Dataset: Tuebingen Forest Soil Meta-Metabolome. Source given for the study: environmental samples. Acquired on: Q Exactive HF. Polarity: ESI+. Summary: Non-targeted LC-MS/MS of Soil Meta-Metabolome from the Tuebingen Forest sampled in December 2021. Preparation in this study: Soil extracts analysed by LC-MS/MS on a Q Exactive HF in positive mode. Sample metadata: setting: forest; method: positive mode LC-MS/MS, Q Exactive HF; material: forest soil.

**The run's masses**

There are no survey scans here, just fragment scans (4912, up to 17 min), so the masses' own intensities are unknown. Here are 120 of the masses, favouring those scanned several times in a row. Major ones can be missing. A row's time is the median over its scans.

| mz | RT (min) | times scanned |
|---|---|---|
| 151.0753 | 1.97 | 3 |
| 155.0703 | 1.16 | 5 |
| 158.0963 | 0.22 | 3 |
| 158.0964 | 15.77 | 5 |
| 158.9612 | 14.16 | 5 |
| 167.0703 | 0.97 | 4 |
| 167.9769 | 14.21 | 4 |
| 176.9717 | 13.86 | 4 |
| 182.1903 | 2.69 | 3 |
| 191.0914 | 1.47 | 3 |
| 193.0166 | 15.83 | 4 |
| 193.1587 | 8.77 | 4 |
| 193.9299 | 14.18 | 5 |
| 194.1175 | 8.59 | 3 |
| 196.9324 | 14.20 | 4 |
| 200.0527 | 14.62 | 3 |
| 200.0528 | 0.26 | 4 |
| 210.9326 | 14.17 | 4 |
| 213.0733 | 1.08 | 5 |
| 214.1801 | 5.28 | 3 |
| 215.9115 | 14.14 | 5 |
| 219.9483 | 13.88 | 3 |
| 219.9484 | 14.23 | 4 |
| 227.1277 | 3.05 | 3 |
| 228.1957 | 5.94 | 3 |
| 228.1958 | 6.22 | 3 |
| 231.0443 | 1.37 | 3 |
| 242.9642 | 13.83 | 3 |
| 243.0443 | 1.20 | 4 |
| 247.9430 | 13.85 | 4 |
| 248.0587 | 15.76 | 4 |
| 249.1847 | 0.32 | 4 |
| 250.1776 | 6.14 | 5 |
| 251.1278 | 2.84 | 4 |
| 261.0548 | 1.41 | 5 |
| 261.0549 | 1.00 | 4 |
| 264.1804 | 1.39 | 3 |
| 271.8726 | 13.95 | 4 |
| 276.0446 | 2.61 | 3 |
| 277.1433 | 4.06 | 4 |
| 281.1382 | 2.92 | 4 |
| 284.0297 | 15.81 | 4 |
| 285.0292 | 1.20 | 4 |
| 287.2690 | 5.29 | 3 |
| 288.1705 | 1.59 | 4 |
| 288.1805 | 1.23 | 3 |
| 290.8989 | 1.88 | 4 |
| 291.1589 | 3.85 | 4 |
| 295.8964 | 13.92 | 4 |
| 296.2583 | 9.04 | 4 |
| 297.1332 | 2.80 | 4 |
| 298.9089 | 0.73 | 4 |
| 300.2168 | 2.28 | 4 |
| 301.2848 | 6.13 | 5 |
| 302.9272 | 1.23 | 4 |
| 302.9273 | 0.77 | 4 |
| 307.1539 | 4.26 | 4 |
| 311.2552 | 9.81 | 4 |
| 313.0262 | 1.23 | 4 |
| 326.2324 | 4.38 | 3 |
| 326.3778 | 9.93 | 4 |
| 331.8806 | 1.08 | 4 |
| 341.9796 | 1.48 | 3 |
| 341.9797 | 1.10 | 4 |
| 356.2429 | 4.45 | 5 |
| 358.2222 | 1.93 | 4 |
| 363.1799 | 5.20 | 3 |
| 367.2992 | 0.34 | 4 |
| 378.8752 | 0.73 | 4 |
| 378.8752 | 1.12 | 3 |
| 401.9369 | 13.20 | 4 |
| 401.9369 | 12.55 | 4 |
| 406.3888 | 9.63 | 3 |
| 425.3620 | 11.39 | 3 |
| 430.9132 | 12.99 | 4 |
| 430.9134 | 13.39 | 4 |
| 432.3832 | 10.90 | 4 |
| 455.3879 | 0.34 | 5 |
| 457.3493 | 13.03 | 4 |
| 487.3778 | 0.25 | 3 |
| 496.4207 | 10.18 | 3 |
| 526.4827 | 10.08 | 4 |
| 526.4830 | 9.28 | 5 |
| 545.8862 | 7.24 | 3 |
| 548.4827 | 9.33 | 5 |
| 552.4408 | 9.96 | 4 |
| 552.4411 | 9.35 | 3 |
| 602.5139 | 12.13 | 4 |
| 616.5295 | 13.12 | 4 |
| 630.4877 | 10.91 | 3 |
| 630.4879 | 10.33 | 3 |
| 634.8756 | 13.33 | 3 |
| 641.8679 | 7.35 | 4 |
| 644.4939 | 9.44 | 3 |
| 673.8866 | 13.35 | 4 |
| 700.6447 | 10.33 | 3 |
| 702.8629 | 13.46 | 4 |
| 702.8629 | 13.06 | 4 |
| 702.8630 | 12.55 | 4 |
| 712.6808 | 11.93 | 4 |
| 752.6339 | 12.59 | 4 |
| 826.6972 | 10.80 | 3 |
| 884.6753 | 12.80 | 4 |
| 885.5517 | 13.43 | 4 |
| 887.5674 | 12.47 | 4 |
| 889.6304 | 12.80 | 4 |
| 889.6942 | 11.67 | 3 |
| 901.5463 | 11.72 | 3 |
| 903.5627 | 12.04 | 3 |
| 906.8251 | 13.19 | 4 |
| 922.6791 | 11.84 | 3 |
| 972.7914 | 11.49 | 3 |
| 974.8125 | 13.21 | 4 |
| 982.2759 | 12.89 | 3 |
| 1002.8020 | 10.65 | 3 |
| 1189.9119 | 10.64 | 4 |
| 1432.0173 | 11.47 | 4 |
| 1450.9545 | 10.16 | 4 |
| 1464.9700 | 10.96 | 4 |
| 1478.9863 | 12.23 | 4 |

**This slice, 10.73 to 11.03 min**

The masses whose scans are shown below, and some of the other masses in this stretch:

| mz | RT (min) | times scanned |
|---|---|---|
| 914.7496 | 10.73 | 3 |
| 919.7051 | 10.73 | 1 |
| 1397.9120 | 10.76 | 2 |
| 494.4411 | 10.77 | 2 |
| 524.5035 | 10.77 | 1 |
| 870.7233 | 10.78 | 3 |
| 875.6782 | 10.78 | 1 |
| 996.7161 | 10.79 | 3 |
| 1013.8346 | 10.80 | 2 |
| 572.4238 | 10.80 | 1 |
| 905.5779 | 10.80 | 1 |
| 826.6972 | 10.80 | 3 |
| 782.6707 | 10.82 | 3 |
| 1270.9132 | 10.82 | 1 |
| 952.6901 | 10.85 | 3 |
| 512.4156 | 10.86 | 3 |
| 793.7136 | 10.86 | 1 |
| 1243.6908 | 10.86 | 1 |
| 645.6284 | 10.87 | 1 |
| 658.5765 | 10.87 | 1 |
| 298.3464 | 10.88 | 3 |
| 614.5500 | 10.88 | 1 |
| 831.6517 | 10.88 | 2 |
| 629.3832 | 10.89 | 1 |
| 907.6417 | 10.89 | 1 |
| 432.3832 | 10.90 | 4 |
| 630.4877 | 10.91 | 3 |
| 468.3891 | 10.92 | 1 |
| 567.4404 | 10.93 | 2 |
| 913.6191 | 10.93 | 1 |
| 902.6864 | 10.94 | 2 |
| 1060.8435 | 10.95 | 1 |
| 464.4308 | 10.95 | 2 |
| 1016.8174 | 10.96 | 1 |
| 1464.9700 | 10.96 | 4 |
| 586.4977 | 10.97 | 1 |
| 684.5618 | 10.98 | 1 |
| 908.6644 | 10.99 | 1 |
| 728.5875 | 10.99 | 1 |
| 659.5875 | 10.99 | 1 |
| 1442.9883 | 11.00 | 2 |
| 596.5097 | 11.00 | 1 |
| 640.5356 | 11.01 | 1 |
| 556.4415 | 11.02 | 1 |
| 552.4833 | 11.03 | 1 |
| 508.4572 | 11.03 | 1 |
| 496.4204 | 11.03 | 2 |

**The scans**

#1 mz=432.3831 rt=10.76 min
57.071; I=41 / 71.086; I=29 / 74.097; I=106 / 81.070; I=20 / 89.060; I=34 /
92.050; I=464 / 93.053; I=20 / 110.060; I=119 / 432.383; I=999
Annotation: A weak lead: FA 22:0 ester of 3-pyridinemethanol, C28H49NO2, [M+H]+.
Peaks:
  57.071: C4H9+
  71.086: C5H11+
  74.097: C4H12N+
  81.070: C6H9+
  92.050: C6H6N+
  110.060: C6H8NO+
  432.383: precursor

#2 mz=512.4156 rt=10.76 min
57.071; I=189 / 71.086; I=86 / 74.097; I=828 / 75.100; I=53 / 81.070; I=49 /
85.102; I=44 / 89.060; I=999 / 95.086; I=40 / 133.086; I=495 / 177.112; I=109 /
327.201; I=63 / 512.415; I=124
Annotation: Tentative composition C26H58NO8+.
Peaks:
  57.071: C4H9+
  71.086: C5H11+
  81.070: C6H9+
  85.102: C6H13+
  89.060: C4H9O2+
  95.086: C7H11+
  177.112: C8H17O4+
  327.201: C14H31O8+
  512.415: precursor

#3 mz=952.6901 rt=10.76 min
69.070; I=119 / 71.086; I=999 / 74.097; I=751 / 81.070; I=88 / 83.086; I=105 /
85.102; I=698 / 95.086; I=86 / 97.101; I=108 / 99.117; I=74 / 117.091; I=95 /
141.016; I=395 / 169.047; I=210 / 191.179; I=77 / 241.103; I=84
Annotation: Low-mass fragments fit 117.091 C6H13O2+, 99.117 C7H15+, 97.101 C7H13+, 95.086 C7H11+, 85.102 C6H13+, 83.086 C6H11+, 81.070 C6H9+, 74.097 C4H12N+, 71.086 C5H11+, 69.070 C5H9+.

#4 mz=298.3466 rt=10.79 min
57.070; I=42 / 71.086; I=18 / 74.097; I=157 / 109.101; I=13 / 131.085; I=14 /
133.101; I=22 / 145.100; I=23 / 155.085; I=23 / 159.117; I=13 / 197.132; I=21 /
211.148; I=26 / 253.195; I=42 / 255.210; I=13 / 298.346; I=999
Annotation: The ion is C20H44N+. Class: Organonitrogen compounds. A better scan would help confirm this.
Peaks:
  57.070: C4H9+
  71.086: C5H11+
  74.097: C4H12N+
  298.346: precursor

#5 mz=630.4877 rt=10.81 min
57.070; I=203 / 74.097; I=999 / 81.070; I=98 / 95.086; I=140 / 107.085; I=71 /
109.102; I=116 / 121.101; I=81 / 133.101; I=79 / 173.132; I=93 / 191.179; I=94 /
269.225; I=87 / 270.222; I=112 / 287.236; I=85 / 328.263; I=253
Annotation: Tentative composition C42H64NO3+. Another ion of the same compound would help confirm this.
Peaks:
  57.070: C4H9+
  74.097: C4H12N+
  81.070: C6H9+
  95.086: C7H11+
  107.085: C8H11+
  109.102: C8H13+
  173.132: C13H17+
  191.179: C14H23+
  270.222: C19H28N+

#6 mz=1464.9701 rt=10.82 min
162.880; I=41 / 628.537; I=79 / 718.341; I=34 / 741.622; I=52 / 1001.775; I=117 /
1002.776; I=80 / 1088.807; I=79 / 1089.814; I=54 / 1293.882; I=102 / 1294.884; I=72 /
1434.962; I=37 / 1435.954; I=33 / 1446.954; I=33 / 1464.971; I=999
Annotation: Mass differences fit CH2O to 1434.962.

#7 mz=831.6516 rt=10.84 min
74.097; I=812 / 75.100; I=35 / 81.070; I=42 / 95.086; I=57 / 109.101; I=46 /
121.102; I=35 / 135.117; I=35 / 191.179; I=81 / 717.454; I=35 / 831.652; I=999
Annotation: Low-mass fragments fit 109.101 C8H13+, 95.086 C7H11+, 81.070 C6H9+, 74.097 C4H12N+.

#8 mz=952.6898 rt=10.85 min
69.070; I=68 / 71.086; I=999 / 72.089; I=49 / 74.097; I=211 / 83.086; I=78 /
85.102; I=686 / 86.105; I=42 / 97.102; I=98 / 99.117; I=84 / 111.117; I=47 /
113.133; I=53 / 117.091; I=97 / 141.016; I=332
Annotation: Low-mass fragments fit 117.091 C6H13O2+, 113.133 C8H17+, 99.117 C7H15+, 97.102 C7H13+, 85.102 C6H13+, 83.086 C6H11+, 74.097 C4H12N+, 71.086 C5H11+, 69.070 C5H9+.

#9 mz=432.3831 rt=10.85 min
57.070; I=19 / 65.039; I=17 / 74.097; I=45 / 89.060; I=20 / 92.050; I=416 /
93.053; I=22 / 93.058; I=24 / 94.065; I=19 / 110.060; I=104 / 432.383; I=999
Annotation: A weak lead: FA 22:0 ester of 3-pyridinemethanol, C28H49NO2, [M+H]+.
Peaks:
  57.070: C4H9+
  65.039: C5H5+
  74.097: C4H12N+
  92.050: C6H6N+
  94.065: C6H8N+
  110.060: C6H8NO+
  432.383: precursor

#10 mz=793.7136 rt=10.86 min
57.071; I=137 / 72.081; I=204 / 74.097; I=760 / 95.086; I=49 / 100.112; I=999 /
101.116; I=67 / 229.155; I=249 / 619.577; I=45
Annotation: Low-mass fragments fit 100.112 C6H14N+, 74.097 C4H12N+, 72.081 C4H10N+.

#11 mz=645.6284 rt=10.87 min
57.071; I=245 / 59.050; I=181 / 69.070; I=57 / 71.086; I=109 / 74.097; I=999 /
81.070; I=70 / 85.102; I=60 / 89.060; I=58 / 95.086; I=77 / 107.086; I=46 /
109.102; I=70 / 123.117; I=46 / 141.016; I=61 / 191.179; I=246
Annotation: Low-mass fragments fit 109.102 C8H13+, 95.086 C7H11+, 89.060 C4H9O2+, 85.102 C6H13+, 81.070 C6H9+, 74.097 C4H12N+, 71.086 C5H11+, 69.070 C5H9+. Ranked ion formulas (unconfirmed): C42H81N2O2+ 0.33.

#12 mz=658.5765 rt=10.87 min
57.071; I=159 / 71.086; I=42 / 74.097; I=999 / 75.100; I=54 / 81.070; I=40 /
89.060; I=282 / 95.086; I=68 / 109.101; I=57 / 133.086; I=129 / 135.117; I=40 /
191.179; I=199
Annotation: The ion is C42H76NO4+.
Peaks:
  57.071: C4H9+
  71.086: C5H11+
  81.070: C6H9+
  95.086: C7H11+
  109.101: C8H13+
  135.117: C10H15+
  191.179: C14H23+

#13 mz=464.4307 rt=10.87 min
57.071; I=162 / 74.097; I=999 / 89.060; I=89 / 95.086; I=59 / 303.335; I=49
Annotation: The ion is C26H58NO5+. Class: Organooxygen compounds. A better scan would help confirm this.
Peaks:
  57.071: C4H9+
  95.086: C7H11+

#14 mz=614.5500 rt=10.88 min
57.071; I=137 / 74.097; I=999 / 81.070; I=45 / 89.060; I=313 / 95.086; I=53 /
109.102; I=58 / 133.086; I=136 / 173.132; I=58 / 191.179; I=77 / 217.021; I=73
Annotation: Tentative composition C40H72NO3+.
Peaks:
  57.071: C4H9+
  81.070: C6H9+
  95.086: C7H11+
  109.102: C8H13+
  173.132: C13H17+
  191.179: C14H23+

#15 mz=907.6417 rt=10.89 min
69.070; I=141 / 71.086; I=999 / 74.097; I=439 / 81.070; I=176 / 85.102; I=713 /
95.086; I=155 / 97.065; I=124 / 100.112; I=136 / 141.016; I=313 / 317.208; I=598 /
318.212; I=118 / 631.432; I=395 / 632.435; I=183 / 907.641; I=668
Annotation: Low-mass fragments fit 100.112 C6H14N+, 97.065 C6H9O+, 95.086 C7H11+, 85.102 C6H13+, 81.070 C6H9+, 74.097 C4H12N+, 71.086 C5H11+, 69.070 C5H9+.

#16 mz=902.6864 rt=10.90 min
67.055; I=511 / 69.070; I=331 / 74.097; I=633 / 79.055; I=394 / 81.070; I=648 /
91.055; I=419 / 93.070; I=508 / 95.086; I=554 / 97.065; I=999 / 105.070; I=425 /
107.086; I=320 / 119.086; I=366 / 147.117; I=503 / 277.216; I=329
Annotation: Low-mass fragments fit 147.117 C11H15+, 119.086 C9H11+, 107.086 C8H11+, 105.070 C8H9+, 97.065 C6H9O+, 95.086 C7H11+, 93.070 C7H9+, 91.055 C7H7+, 81.070 C6H9+, 79.055 C6H7+, 74.097 C4H12N+, 69.070 C5H9+, 67.055 C5H7+. Often a marker: 91.055 (benzyl or tropylium); isomers are possible.

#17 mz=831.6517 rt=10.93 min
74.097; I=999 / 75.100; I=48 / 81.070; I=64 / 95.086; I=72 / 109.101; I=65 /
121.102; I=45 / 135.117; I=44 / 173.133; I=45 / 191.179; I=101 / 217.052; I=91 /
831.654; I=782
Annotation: Low-mass fragments fit 109.101 C8H13+, 95.086 C7H11+, 81.070 C6H9+, 74.097 C4H12N+.

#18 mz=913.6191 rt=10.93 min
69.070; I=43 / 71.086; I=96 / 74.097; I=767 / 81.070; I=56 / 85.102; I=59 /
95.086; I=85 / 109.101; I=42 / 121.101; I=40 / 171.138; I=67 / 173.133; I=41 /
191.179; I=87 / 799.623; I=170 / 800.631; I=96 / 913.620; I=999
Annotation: Low-mass fragments fit 173.133 C13H17+, 109.101 C8H13+, 95.086 C7H11+, 85.102 C6H13+, 81.070 C6H9+, 74.097 C4H12N+, 71.086 C5H11+, 69.070 C5H9+.

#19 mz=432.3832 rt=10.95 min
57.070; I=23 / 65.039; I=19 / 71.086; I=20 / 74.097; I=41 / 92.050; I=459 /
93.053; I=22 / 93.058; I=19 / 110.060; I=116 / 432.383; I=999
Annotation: A weak lead: FA 22:0 ester of 3-pyridinemethanol, C28H49NO2, [M+H]+.
Peaks:
  57.070: C4H9+
  65.039: C5H5+
  71.086: C5H11+
  74.097: C4H12N+
  92.050: C6H6N+
  110.060: C6H8NO+
  432.383: precursor

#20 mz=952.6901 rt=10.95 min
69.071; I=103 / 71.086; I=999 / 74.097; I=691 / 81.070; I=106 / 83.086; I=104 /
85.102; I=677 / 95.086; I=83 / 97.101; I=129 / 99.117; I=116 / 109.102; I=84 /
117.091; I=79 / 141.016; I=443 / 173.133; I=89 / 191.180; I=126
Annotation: Low-mass fragments fit 173.133 C13H17+, 117.091 C6H13O2+, 109.102 C8H13+, 99.117 C7H15+, 97.101 C7H13+, 95.086 C7H11+, 85.102 C6H13+, 83.086 C6H11+, 81.070 C6H9+, 74.097 C4H12N+, 71.086 C5H11+.

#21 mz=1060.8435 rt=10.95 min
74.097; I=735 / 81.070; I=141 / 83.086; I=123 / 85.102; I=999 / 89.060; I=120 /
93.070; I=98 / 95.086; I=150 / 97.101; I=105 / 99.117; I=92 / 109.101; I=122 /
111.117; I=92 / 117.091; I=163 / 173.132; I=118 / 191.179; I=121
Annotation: Low-mass fragments fit 117.091 C6H13O2+, 111.117 C8H15+, 109.101 C8H13+, 99.117 C7H15+, 97.101 C7H13+, 95.086 C7H11+, 93.070 C7H9+, 89.060 C4H9O2+, 85.102 C6H13+, 83.086 C6H11+, 81.070 C6H9+, 74.097 C4H12N+.

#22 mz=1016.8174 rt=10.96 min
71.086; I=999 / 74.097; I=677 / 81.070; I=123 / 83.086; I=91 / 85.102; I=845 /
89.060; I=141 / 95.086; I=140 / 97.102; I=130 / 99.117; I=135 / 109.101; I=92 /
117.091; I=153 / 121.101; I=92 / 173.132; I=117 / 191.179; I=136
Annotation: Low-mass fragments fit 117.091 C6H13O2+, 109.101 C8H13+, 99.117 C7H15+, 97.102 C7H13+, 95.086 C7H11+, 89.060 C4H9O2+, 85.102 C6H13+, 83.086 C6H11+, 81.070 C6H9+, 74.097 C4H12N+, 71.086 C5H11+.

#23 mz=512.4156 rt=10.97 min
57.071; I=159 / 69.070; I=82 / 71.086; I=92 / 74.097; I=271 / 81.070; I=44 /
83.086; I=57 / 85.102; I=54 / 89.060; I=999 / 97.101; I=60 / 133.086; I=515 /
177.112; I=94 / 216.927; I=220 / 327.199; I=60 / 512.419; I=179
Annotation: Tentative composition C26H58NO8+. Class: Organooxygen compounds.
Peaks:
  57.071: C4H9+
  69.070: C5H9+
  71.086: C5H11+
  81.070: C6H9+
  83.086: C6H11+
  85.102: C6H13+
  89.060: C4H9O2+
  97.101: C7H13+
  177.112: C8H17O4+
  512.419: precursor

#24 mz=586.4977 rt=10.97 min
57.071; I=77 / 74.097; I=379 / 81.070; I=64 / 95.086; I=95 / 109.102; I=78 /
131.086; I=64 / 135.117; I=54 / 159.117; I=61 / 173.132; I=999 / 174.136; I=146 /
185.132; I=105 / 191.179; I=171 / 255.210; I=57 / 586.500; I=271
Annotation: Ranked ion formulas (unconfirmed): C41H64NO+ 0.81. If C41H64NO+: assigned ions: 255.210 C19H27+, 191.179 C14H23+, 185.132 C14H17+, 173.132 C13H17+, 159.117 C12H15+, 135.117 C10H15+, 131.086 C10H11+, 109.102 C8H13+, 95.086 C7H11+, 81.070 C6H9+, 74.097 C4H12N+, 57.071 C4H9+.

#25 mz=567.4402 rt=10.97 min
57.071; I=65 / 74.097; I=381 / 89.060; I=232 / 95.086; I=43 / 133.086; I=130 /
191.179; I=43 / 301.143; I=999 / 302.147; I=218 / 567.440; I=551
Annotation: Low-mass fragments fit 89.060 C4H9O2+, 74.097 C4H12N+. Often a marker: 89.060 (polyethylene glycol unit); isomers are possible.

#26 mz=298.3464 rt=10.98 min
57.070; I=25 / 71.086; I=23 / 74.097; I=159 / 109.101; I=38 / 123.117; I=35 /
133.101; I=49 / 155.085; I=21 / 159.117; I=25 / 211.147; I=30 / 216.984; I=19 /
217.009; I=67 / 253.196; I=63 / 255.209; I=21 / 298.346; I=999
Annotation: The ion is C20H44N+.

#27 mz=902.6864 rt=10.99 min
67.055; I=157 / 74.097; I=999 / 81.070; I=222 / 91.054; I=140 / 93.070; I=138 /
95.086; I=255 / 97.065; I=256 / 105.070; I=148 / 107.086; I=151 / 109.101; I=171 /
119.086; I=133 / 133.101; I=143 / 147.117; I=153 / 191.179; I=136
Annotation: Low-mass fragments fit 147.117 C11H15+, 119.086 C9H11+, 109.101 C8H13+, 107.086 C8H11+, 105.070 C8H9+, 97.065 C6H9O+, 95.086 C7H11+, 93.070 C7H9+, 91.054 C7H7+, 81.070 C6H9+, 74.097 C4H12N+.

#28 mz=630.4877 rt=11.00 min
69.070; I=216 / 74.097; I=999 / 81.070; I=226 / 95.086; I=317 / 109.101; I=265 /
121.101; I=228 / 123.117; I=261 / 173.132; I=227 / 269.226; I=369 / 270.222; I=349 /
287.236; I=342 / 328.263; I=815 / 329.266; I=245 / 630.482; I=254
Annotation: Tentative composition C42H64NO3+. Another ion of the same compound would help confirm this.
Peaks:
  69.070: C5H9+
  74.097: C4H12N+
  81.070: C6H9+
  95.086: C7H11+
  109.101: C8H13+
  123.117: C9H15+
  173.132: C13H17+
  270.222: C19H28N+
  328.263: C22H34NO+
  630.482: precursor

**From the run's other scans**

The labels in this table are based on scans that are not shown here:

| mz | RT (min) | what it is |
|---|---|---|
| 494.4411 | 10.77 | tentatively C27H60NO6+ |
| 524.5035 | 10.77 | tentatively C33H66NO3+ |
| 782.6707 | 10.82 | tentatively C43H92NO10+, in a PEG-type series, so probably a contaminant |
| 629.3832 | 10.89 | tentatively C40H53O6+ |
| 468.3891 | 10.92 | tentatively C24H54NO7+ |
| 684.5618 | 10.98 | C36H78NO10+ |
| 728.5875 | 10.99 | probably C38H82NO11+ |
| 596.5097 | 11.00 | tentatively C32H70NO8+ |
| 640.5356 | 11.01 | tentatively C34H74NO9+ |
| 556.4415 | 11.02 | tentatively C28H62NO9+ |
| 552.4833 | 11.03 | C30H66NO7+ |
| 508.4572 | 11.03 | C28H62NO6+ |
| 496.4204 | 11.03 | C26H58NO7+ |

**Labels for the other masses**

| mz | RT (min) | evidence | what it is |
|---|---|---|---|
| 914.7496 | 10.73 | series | probably an ethoxylated polymer, in a series with steps of C2H4O |
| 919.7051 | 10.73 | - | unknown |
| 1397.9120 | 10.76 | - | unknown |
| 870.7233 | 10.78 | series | probably an ethoxylated polymer, in a series with steps of C2H4O |
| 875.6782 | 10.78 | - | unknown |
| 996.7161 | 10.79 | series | probably an ethoxylated polymer, in a series with steps of C2H4O |
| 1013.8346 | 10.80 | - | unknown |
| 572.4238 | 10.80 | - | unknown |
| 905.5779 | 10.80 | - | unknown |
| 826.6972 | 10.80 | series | probably an ethoxylated polymer, in a series with steps of C2H4O |
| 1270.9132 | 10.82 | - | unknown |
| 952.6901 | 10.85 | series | probably an ethoxylated polymer, in a series with steps of C2H4O |
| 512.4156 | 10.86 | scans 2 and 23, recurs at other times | tentatively C26H58NO8+ (perhaps background, or a peak's tail) |
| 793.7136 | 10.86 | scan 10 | unknown |
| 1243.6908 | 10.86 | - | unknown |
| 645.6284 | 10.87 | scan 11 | unknown |
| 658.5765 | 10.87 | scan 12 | C42H76NO4+ |
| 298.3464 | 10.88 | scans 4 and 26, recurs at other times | probably C20H44N+ (perhaps background, or a peak's tail) |
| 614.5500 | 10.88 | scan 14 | tentatively C40H72NO3+ |
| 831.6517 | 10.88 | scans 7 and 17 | unknown |
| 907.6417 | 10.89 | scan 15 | unknown |
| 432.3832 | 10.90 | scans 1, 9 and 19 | tentatively FA 22:0 ester of 3-pyridinemethanol, C28H49NO2 [M+H]+ |
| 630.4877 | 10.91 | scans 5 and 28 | tentatively C42H64NO3+ |
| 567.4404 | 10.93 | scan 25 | unknown |
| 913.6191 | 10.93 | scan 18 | unknown |
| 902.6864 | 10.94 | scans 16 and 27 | unknown |
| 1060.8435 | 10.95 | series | probably an ethoxylated polymer, in a series with steps of C2H4O |
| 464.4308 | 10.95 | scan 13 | probably C26H58NO5+ |
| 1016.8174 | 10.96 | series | probably an ethoxylated polymer, in a series with steps of C2H4O |
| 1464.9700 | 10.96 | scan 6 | unknown |
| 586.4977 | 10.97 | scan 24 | unknown |
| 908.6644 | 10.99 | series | probably an ethoxylated polymer, in a series with steps of C2H4O |
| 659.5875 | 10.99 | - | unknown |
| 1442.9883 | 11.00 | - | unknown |